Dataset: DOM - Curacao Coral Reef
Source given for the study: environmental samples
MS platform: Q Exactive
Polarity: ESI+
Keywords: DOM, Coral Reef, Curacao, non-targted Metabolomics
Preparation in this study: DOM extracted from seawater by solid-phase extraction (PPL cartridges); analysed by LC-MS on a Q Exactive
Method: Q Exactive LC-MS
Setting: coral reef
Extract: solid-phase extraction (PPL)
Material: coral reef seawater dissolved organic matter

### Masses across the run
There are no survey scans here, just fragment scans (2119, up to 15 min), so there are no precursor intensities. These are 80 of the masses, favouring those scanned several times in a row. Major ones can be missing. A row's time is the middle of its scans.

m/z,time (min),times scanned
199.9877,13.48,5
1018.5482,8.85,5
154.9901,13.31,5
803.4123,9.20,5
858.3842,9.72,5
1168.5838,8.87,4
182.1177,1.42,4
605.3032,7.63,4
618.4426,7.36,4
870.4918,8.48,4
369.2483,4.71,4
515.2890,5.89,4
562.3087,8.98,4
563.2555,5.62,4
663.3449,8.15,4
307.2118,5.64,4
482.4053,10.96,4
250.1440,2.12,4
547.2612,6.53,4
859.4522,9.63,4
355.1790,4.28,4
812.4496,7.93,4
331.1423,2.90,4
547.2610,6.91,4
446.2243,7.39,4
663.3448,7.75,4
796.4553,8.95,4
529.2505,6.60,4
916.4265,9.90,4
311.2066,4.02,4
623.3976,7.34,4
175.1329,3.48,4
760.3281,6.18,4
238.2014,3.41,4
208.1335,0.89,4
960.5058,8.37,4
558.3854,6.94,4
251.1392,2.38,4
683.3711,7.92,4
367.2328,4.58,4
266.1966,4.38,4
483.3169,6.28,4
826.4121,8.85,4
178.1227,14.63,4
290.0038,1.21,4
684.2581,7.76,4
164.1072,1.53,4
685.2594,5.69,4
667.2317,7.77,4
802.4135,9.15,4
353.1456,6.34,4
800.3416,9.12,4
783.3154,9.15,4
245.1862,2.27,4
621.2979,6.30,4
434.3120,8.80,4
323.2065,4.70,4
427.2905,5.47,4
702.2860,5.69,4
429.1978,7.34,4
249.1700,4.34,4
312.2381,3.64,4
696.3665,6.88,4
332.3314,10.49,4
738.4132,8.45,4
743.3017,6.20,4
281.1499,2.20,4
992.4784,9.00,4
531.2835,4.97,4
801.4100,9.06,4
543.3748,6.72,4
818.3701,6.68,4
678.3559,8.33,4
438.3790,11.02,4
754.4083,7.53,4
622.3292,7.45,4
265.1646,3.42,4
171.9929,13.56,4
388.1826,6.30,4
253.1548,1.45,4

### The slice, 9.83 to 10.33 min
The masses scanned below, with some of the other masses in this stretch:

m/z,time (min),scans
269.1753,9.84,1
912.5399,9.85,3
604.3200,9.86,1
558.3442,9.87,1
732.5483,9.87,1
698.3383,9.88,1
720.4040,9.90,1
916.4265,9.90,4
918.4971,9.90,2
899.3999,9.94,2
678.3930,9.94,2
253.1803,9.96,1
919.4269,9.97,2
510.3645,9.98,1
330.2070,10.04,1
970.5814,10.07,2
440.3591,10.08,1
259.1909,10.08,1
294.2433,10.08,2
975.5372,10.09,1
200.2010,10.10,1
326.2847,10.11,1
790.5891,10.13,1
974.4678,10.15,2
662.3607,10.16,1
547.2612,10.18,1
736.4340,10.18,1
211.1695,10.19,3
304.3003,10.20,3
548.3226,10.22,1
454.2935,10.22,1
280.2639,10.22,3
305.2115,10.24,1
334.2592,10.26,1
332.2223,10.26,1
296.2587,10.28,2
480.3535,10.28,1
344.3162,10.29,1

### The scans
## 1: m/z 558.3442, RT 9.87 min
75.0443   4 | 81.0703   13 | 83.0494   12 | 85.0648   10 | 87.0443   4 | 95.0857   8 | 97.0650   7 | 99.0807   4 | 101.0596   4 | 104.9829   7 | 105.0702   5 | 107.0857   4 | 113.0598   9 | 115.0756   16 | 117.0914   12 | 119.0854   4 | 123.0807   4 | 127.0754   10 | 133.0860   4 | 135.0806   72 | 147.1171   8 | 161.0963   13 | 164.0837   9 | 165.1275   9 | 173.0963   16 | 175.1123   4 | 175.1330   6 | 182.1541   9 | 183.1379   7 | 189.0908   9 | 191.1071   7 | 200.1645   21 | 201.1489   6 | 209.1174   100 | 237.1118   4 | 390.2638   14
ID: Ion C32H48NO7+, likely [M+H]+ of C32H47NO7; structure open. (p = 0.84). Likely class: Benzene and substituted derivatives.
Peak formulas, by exact mass:
  390.2638 C23H36NO4+
  209.1174 C12H17O3+
  201.1489 C11H21O3+
  200.1645 C11H22NO2+
  191.1071 C12H15O2+
  189.0908 C12H13O2+
  183.1379 C11H19O2+
  182.1541 C11H20NO+
  175.1330 C9H19O3+
  173.0963 C12H13O+
  165.1275 C11H17O+
  161.0963 C11H13O+
  147.1171 C11H15+
  135.0806 C9H11O+
  127.0754 C7H11O2+
  123.0807 C8H11O+
  119.0854 C9H11+
  117.0914 C6H13O2+
  115.0756 C6H11O2+
  113.0598 C6H9O2+
  107.0857 C8H11+
  105.0702 C8H9+
  101.0596 C5H9O2+
  99.0807 C6H11O+
  97.0650 C6H9O+
  95.0857 C7H11+
  87.0443 C4H7O2+
  85.0648 C5H9O+
  83.0494 C5H7O+
  81.0703 C6H9+
  75.0443 C3H7O2+

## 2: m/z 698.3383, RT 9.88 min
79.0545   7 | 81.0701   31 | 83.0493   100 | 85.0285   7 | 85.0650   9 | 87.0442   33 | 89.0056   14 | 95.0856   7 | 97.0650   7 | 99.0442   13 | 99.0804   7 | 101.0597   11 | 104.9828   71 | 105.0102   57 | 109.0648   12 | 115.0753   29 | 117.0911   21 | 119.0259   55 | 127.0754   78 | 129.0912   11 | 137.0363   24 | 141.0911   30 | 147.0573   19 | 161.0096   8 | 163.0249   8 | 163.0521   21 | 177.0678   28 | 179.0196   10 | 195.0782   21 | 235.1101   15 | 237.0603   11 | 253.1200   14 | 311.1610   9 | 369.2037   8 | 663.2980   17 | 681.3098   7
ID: Low-mass fragments fit 141.0911 C8H13O2+, 129.0912 C7H13O2+, 127.0754 C7H11O2+, 117.0911 C6H13O2+, 115.0753 C6H11O2+, 109.0648 C7H9O+, 101.0597 C5H9O2+, 99.0804 C6H11O+, 99.0442 C5H7O2+, 97.0650 C6H9O+, 95.0856 C7H11+, 87.0442 C4H7O2+, 85.0650 C5H9O+, 85.0285 C4H5O2+, 83.0493 C5H7O+, 81.0701 C6H9+, 79.0545 C6H7+.

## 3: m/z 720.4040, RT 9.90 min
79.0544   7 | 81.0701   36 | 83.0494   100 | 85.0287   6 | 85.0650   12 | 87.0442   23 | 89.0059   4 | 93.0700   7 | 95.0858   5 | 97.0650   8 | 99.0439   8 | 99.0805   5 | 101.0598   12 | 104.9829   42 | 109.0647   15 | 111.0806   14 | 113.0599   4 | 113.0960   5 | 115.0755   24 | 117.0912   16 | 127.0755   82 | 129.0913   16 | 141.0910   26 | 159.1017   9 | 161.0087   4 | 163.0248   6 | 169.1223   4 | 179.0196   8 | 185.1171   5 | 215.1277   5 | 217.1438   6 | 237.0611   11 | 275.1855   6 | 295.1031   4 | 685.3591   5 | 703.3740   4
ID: Low-mass fragments fit 159.1017 C8H15O3+, 141.0910 C8H13O2+, 129.0913 C7H13O2+, 127.0755 C7H11O2+, 117.0912 C6H13O2+, 115.0755 C6H11O2+, 113.0960 C7H13O+, 111.0806 C7H11O+, 109.0647 C7H9O+, 101.0598 C5H9O2+, 99.0805 C6H11O+, 99.0439 C5H7O2+, 97.0650 C6H9O+, 95.0858 C7H11+, 93.0700 C7H9+, 87.0442 C4H7O2+, 85.0650 C5H9O+, 85.0287 C4H5O2+, 83.0494 C5H7O+, 81.0701 C6H9+, 79.0544 C6H7+.

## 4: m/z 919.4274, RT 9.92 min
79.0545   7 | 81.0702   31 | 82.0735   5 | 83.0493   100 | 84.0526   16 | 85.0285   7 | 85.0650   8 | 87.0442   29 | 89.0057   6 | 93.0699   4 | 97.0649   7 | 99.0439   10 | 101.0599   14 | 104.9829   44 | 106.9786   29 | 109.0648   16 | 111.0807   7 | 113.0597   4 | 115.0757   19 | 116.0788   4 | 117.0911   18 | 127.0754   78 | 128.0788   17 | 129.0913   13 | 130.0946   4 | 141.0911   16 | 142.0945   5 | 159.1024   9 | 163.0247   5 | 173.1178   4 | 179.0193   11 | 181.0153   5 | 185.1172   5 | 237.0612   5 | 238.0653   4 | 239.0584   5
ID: Low-mass fragments fit 141.0911 C8H13O2+, 129.0913 C7H13O2+, 127.0754 C7H11O2+, 117.0911 C6H13O2+, 115.0757 C6H11O2+, 111.0807 C7H11O+, 109.0648 C7H9O+, 101.0599 C5H9O2+, 99.0439 C5H7O2+, 97.0649 C6H9O+, 87.0442 C4H7O2+, 85.0650 C5H9O+, 85.0285 C4H5O2+, 83.0493 C5H7O+, 81.0702 C6H9+, 79.0545 C6H7+.

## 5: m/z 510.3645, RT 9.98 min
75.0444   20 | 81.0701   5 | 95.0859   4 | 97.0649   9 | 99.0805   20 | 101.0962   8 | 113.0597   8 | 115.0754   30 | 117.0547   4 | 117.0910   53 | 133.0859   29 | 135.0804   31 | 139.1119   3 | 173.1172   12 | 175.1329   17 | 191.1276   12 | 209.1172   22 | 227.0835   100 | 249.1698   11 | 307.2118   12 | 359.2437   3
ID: Ion C25H52NO9+, likely [M+NH4]+ of C25H48O9; structure open. (p = 0.95).
Peak formulas, by exact mass:
  307.2118 C15H31O6+
  249.1698 C12H25O5+
  209.1172 C12H17O3+
  191.1276 C9H19O4+
  175.1329 C9H19O3+
  173.1172 C9H17O3+
  135.0804 C9H11O+
  133.0859 C6H13O3+
  117.0910 C6H13O2+
  115.0754 C6H11O2+
  113.0597 C6H9O2+
  101.0962 C6H13O+
  99.0805 C6H11O+
  97.0649 C6H9O+
  81.0701 C6H9+
  75.0444 C3H7O2+

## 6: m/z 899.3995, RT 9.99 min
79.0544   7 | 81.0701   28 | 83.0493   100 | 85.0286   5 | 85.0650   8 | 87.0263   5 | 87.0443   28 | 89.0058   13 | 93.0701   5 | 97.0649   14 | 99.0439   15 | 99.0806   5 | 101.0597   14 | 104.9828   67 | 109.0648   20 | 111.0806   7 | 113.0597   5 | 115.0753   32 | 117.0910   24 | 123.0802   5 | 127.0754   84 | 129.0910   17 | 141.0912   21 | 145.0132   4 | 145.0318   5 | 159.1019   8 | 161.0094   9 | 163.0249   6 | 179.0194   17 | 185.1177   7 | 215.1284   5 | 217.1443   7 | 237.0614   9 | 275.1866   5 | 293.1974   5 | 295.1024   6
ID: Low-mass fragments fit 159.1019 C8H15O3+, 141.0912 C8H13O2+, 129.0910 C7H13O2+, 127.0754 C7H11O2+, 117.0910 C6H13O2+, 115.0753 C6H11O2+, 111.0806 C7H11O+, 109.0648 C7H9O+, 101.0597 C5H9O2+, 99.0806 C6H11O+, 99.0439 C5H7O2+, 97.0649 C6H9O+, 87.0443 C4H7O2+, 85.0650 C5H9O+, 83.0493 C5H7O+, 81.0701 C6H9+, 79.0544 C6H7+.

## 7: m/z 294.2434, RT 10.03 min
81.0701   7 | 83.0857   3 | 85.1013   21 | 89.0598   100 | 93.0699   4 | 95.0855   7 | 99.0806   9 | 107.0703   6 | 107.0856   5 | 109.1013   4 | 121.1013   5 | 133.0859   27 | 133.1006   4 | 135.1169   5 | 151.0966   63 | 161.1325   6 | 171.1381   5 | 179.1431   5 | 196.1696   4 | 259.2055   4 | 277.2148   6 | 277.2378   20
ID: Composition C18H32NO2+; not identified further. (p = 0.91).
Peak formulas, by exact mass:
  259.2055 C18H27O+ (loss of H2O + NH3)
  196.1696 C12H22NO+ (loss of C6H10O)
  179.1431 C12H19O+
  171.1381 C10H19O2+
  161.1325 C12H17+
  135.1169 C10H15+
  121.1013 C9H13+
  109.1013 C8H13+
  107.0856 C8H11+
  99.0806 C6H11O+
  95.0855 C7H11+
  93.0699 C7H9+
  85.1013 C6H13+
  81.0701 C6H9+

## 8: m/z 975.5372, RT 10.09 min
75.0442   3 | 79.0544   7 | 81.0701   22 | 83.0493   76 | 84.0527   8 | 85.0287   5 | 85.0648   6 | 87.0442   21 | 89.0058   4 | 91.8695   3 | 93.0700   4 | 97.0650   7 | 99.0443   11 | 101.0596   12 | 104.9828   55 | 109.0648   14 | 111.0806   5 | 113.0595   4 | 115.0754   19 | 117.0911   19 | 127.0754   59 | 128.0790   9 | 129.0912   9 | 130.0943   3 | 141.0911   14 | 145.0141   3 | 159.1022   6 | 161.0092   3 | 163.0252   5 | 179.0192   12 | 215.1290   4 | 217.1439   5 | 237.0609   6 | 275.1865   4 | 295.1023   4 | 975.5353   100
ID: Low-mass fragments fit 159.1022 C8H15O3+, 141.0911 C8H13O2+, 129.0912 C7H13O2+, 127.0754 C7H11O2+, 117.0911 C6H13O2+, 115.0754 C6H11O2+, 113.0595 C6H9O2+, 111.0806 C7H11O+, 109.0648 C7H9O+, 101.0596 C5H9O2+, 99.0443 C5H7O2+, 97.0650 C6H9O+, 87.0442 C4H7O2+, 85.0648 C5H9O+, 85.0287 C4H5O2+, 83.0493 C5H7O+, 81.0701 C6H9+, 79.0544 C6H7+.

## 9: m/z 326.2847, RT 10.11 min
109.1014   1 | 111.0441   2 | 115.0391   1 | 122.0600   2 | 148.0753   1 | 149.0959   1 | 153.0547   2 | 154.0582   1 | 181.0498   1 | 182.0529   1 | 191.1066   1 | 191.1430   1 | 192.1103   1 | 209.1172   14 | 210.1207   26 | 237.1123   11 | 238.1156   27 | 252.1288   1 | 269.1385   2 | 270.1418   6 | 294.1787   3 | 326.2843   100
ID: Low-mass fragments fit 122.0600 C7H8NO+, 111.0441 C6H7O2+.

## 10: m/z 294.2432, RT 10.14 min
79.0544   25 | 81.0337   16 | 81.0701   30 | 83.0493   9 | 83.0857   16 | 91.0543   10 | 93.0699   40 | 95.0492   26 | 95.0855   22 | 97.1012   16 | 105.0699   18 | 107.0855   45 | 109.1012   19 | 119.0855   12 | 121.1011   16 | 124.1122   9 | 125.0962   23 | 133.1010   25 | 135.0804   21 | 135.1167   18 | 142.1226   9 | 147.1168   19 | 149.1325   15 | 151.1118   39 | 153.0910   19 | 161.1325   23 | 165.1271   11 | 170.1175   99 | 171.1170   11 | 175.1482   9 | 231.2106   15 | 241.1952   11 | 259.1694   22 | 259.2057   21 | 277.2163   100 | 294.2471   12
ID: Composition C18H32NO2+; not identified further. (p = 0.98).
Peak formulas, by exact mass:
  277.2163 C18H29O2+ (loss of NH3)
  259.2057 C18H27O+ (loss of H2O + NH3)
  241.1952 C18H25+ (loss of 2 H2O + NH3)
  231.2106 C17H27+ (loss of CH5NO2)
  175.1482 C13H19+
  170.1175 C9H16NO2+
  165.1271 C11H17O+
  161.1325 C12H17+
  153.0910 C9H13O2+
  151.1118 C10H15O+
  149.1325 C11H17+
  147.1168 C11H15+
  142.1226 C8H16NO+
  135.1167 C10H15+
  135.0804 C9H11O+
  133.1010 C10H13+
  125.0962 C8H13O+
  124.1122 C8H14N+
  121.1011 C9H13+
  119.0855 C9H11+
  109.1012 C8H13+
  107.0855 C8H11+
  105.0699 C8H9+
  97.1012 C7H13+
  95.0855 C7H11+
  95.0492 C6H7O+
  93.0699 C7H9+
  91.0543 C7H7+
  83.0857 C6H11+
  83.0493 C5H7O+
  81.0701 C6H9+
  81.0337 C5H5O+
  79.0544 C6H7+

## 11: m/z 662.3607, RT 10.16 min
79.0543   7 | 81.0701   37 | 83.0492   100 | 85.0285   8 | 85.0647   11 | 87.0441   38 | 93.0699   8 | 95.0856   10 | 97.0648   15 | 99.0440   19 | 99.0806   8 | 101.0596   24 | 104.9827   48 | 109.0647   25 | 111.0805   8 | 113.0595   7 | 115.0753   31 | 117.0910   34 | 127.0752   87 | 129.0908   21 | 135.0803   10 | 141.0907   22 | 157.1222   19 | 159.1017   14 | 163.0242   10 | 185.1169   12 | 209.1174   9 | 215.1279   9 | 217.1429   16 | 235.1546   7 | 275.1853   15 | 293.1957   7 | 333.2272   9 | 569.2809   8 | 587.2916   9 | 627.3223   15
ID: Neutral losses: H2O + NH3 to 627.3223. Low-mass fragments fit 159.1017 C8H15O3+, 157.1222 C9H17O2+, 141.0907 C8H13O2+, 135.0803 C9H11O+, 129.0908 C7H13O2+, 127.0752 C7H11O2+, 117.0910 C6H13O2+, 115.0753 C6H11O2+, 113.0595 C6H9O2+, 111.0805 C7H11O+, 109.0647 C7H9O+, 101.0596 C5H9O2+, 99.0806 C6H11O+, 99.0440 C5H7O2+, 97.0648 C6H9O+, 95.0856 C7H11+, 93.0699 C7H9+, 87.0441 C4H7O2+, 85.0647 C5H9O+, 85.0285 C4H5O2+, 83.0492 C5H7O+, 81.0701 C6H9+, 79.0543 C6H7+.

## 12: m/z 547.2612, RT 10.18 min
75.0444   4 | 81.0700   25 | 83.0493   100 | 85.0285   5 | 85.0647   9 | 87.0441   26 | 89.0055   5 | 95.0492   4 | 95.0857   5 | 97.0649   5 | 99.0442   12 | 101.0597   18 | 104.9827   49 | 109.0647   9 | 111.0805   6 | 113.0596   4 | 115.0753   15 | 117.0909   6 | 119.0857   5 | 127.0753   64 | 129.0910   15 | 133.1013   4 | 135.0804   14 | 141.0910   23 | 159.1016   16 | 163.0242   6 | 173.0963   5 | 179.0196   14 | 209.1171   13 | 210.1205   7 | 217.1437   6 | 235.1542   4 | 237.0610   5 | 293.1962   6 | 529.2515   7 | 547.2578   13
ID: Low-mass fragments fit 159.1016 C8H15O3+, 141.0910 C8H13O2+, 135.0804 C9H11O+, 129.0910 C7H13O2+, 127.0753 C7H11O2+, 117.0909 C6H13O2+, 115.0753 C6H11O2+, 111.0805 C7H11O+, 109.0647 C7H9O+, 101.0597 C5H9O2+, 99.0442 C5H7O2+, 97.0649 C6H9O+, 87.0441 C4H7O2+, 85.0647 C5H9O+, 83.0493 C5H7O+, 81.0700 C6H9+.

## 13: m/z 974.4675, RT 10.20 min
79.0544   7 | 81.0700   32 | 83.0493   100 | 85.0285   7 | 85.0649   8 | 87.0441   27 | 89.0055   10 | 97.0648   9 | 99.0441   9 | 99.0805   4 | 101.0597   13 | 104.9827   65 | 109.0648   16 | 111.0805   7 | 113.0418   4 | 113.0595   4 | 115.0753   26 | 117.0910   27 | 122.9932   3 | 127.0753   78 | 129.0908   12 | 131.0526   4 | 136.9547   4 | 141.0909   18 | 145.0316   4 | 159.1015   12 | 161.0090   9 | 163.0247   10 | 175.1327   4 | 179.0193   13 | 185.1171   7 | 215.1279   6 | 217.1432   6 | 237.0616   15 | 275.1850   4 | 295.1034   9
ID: Low-mass fragments fit 159.1015 C8H15O3+, 141.0909 C8H13O2+, 129.0908 C7H13O2+, 127.0753 C7H11O2+, 117.0910 C6H13O2+, 115.0753 C6H11O2+, 111.0805 C7H11O+, 109.0648 C7H9O+, 101.0597 C5H9O2+, 99.0441 C5H7O2+, 97.0648 C6H9O+, 87.0441 C4H7O2+, 85.0649 C5H9O+, 85.0285 C4H5O2+, 83.0493 C5H7O+, 81.0700 C6H9+, 79.0544 C6H7+.

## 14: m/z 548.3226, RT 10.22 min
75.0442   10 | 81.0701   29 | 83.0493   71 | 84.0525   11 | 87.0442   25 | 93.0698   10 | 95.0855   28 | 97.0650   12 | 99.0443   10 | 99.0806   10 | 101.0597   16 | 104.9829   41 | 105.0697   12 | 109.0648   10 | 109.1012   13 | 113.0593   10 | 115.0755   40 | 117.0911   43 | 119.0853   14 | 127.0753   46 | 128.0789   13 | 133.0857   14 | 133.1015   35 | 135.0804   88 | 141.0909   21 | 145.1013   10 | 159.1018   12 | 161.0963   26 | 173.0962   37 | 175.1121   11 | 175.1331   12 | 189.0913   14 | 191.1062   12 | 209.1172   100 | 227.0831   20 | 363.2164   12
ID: Ion C30H46NO8+, likely [M+NH4]+ of C30H42O8; structure open. (p = 0.84).
Peak formulas, by exact mass:
  363.2164 C21H31O5+
  209.1172 C12H17O3+
  191.1062 C12H15O2+
  189.0913 C12H13O2+
  175.1331 C9H19O3+
  175.1121 C12H15O+
  173.0962 C12H13O+
  161.0963 C11H13O+
  159.1018 C8H15O3+
  145.1013 C11H13+
  141.0909 C8H13O2+
  135.0804 C9H11O+
  133.1015 C10H13+
  127.0753 C7H11O2+
  119.0853 C9H11+
  117.0911 C6H13O2+
  115.0755 C6H11O2+
  113.0593 C6H9O2+
  109.1012 C8H13+
  109.0648 C7H9O+
  105.0697 C8H9+
  104.9829 C2HO5+
  101.0597 C5H9O2+
  99.0806 C6H11O+
  99.0443 C5H7O2+
  97.0650 C6H9O+
  95.0855 C7H11+
  93.0698 C7H9+
  87.0442 C4H7O2+
  83.0493 C5H7O+
  81.0701 C6H9+
  75.0442 C3H7O2+

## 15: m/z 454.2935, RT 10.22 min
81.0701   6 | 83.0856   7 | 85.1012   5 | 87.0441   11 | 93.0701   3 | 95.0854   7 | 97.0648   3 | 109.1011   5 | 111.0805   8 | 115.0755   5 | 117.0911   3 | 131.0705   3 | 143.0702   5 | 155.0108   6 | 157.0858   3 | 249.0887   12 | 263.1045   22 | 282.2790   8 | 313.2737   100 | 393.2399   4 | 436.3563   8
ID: [M+H]+ of LPE 16:0, C21H44NO7P (rule-based lipid annotation). Branching and the place of the chain on the backbone are not determined.
Peak formulas, by exact mass:
  313.2737 C19H37O3+
  282.2790 C18H36NO+
  249.0887 C10H18O5P+
  155.0108 C3H8O5P+
  143.0702 C7H11O3+
  115.0755 C6H11O2+
  111.0805 C7H11O+
  109.1011 C8H13+
  95.0854 C7H11+
  87.0441 C4H7O2+
  85.1012 C6H13+
  83.0856 C6H11+
  81.0701 C6H9+

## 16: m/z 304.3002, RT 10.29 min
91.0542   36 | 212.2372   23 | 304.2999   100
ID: Composition C21H38N+; not identified further. (p = 1.00). Likely class: Benzene and substituted derivatives.
Peak formulas, by exact mass:
  304.2999 C21H38N+ (precursor)
  212.2372 C14H30N+ (loss of C7H8)
  91.0542 C7H7+

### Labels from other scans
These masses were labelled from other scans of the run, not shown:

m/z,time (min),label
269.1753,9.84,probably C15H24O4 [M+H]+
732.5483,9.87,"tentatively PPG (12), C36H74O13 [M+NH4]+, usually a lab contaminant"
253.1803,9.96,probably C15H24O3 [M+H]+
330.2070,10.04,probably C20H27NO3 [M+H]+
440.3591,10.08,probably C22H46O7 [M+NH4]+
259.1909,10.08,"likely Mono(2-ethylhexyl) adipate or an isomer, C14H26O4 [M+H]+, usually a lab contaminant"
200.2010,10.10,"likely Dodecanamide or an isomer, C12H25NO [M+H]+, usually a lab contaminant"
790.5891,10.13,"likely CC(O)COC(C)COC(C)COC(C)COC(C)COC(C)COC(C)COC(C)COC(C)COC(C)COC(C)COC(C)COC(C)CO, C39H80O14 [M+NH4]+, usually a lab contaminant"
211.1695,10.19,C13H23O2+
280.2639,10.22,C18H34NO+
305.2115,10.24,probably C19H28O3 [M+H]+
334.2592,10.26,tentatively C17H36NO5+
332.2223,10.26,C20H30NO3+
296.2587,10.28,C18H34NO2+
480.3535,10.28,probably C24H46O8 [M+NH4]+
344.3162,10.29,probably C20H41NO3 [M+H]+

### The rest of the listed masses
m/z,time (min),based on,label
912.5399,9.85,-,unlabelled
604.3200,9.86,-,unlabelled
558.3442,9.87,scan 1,probably C32H47NO7 [M+H]+
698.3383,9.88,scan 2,unlabelled
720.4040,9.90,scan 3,unlabelled
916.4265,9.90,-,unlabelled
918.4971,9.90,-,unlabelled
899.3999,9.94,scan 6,unlabelled
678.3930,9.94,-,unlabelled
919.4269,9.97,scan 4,unlabelled
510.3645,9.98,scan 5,probably C25H48O9 [M+NH4]+
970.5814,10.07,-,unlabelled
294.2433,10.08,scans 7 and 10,C18H32NO2+
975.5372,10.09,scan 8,unlabelled
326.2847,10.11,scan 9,unlabelled
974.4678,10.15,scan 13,unlabelled
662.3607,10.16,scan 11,unlabelled
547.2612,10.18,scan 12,unlabelled
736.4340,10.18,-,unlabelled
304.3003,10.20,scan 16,C21H38N+
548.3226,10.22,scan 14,probably C30H42O8 [M+NH4]+
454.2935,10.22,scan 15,"LPE 16:0, C21H44NO7P [M+H]+"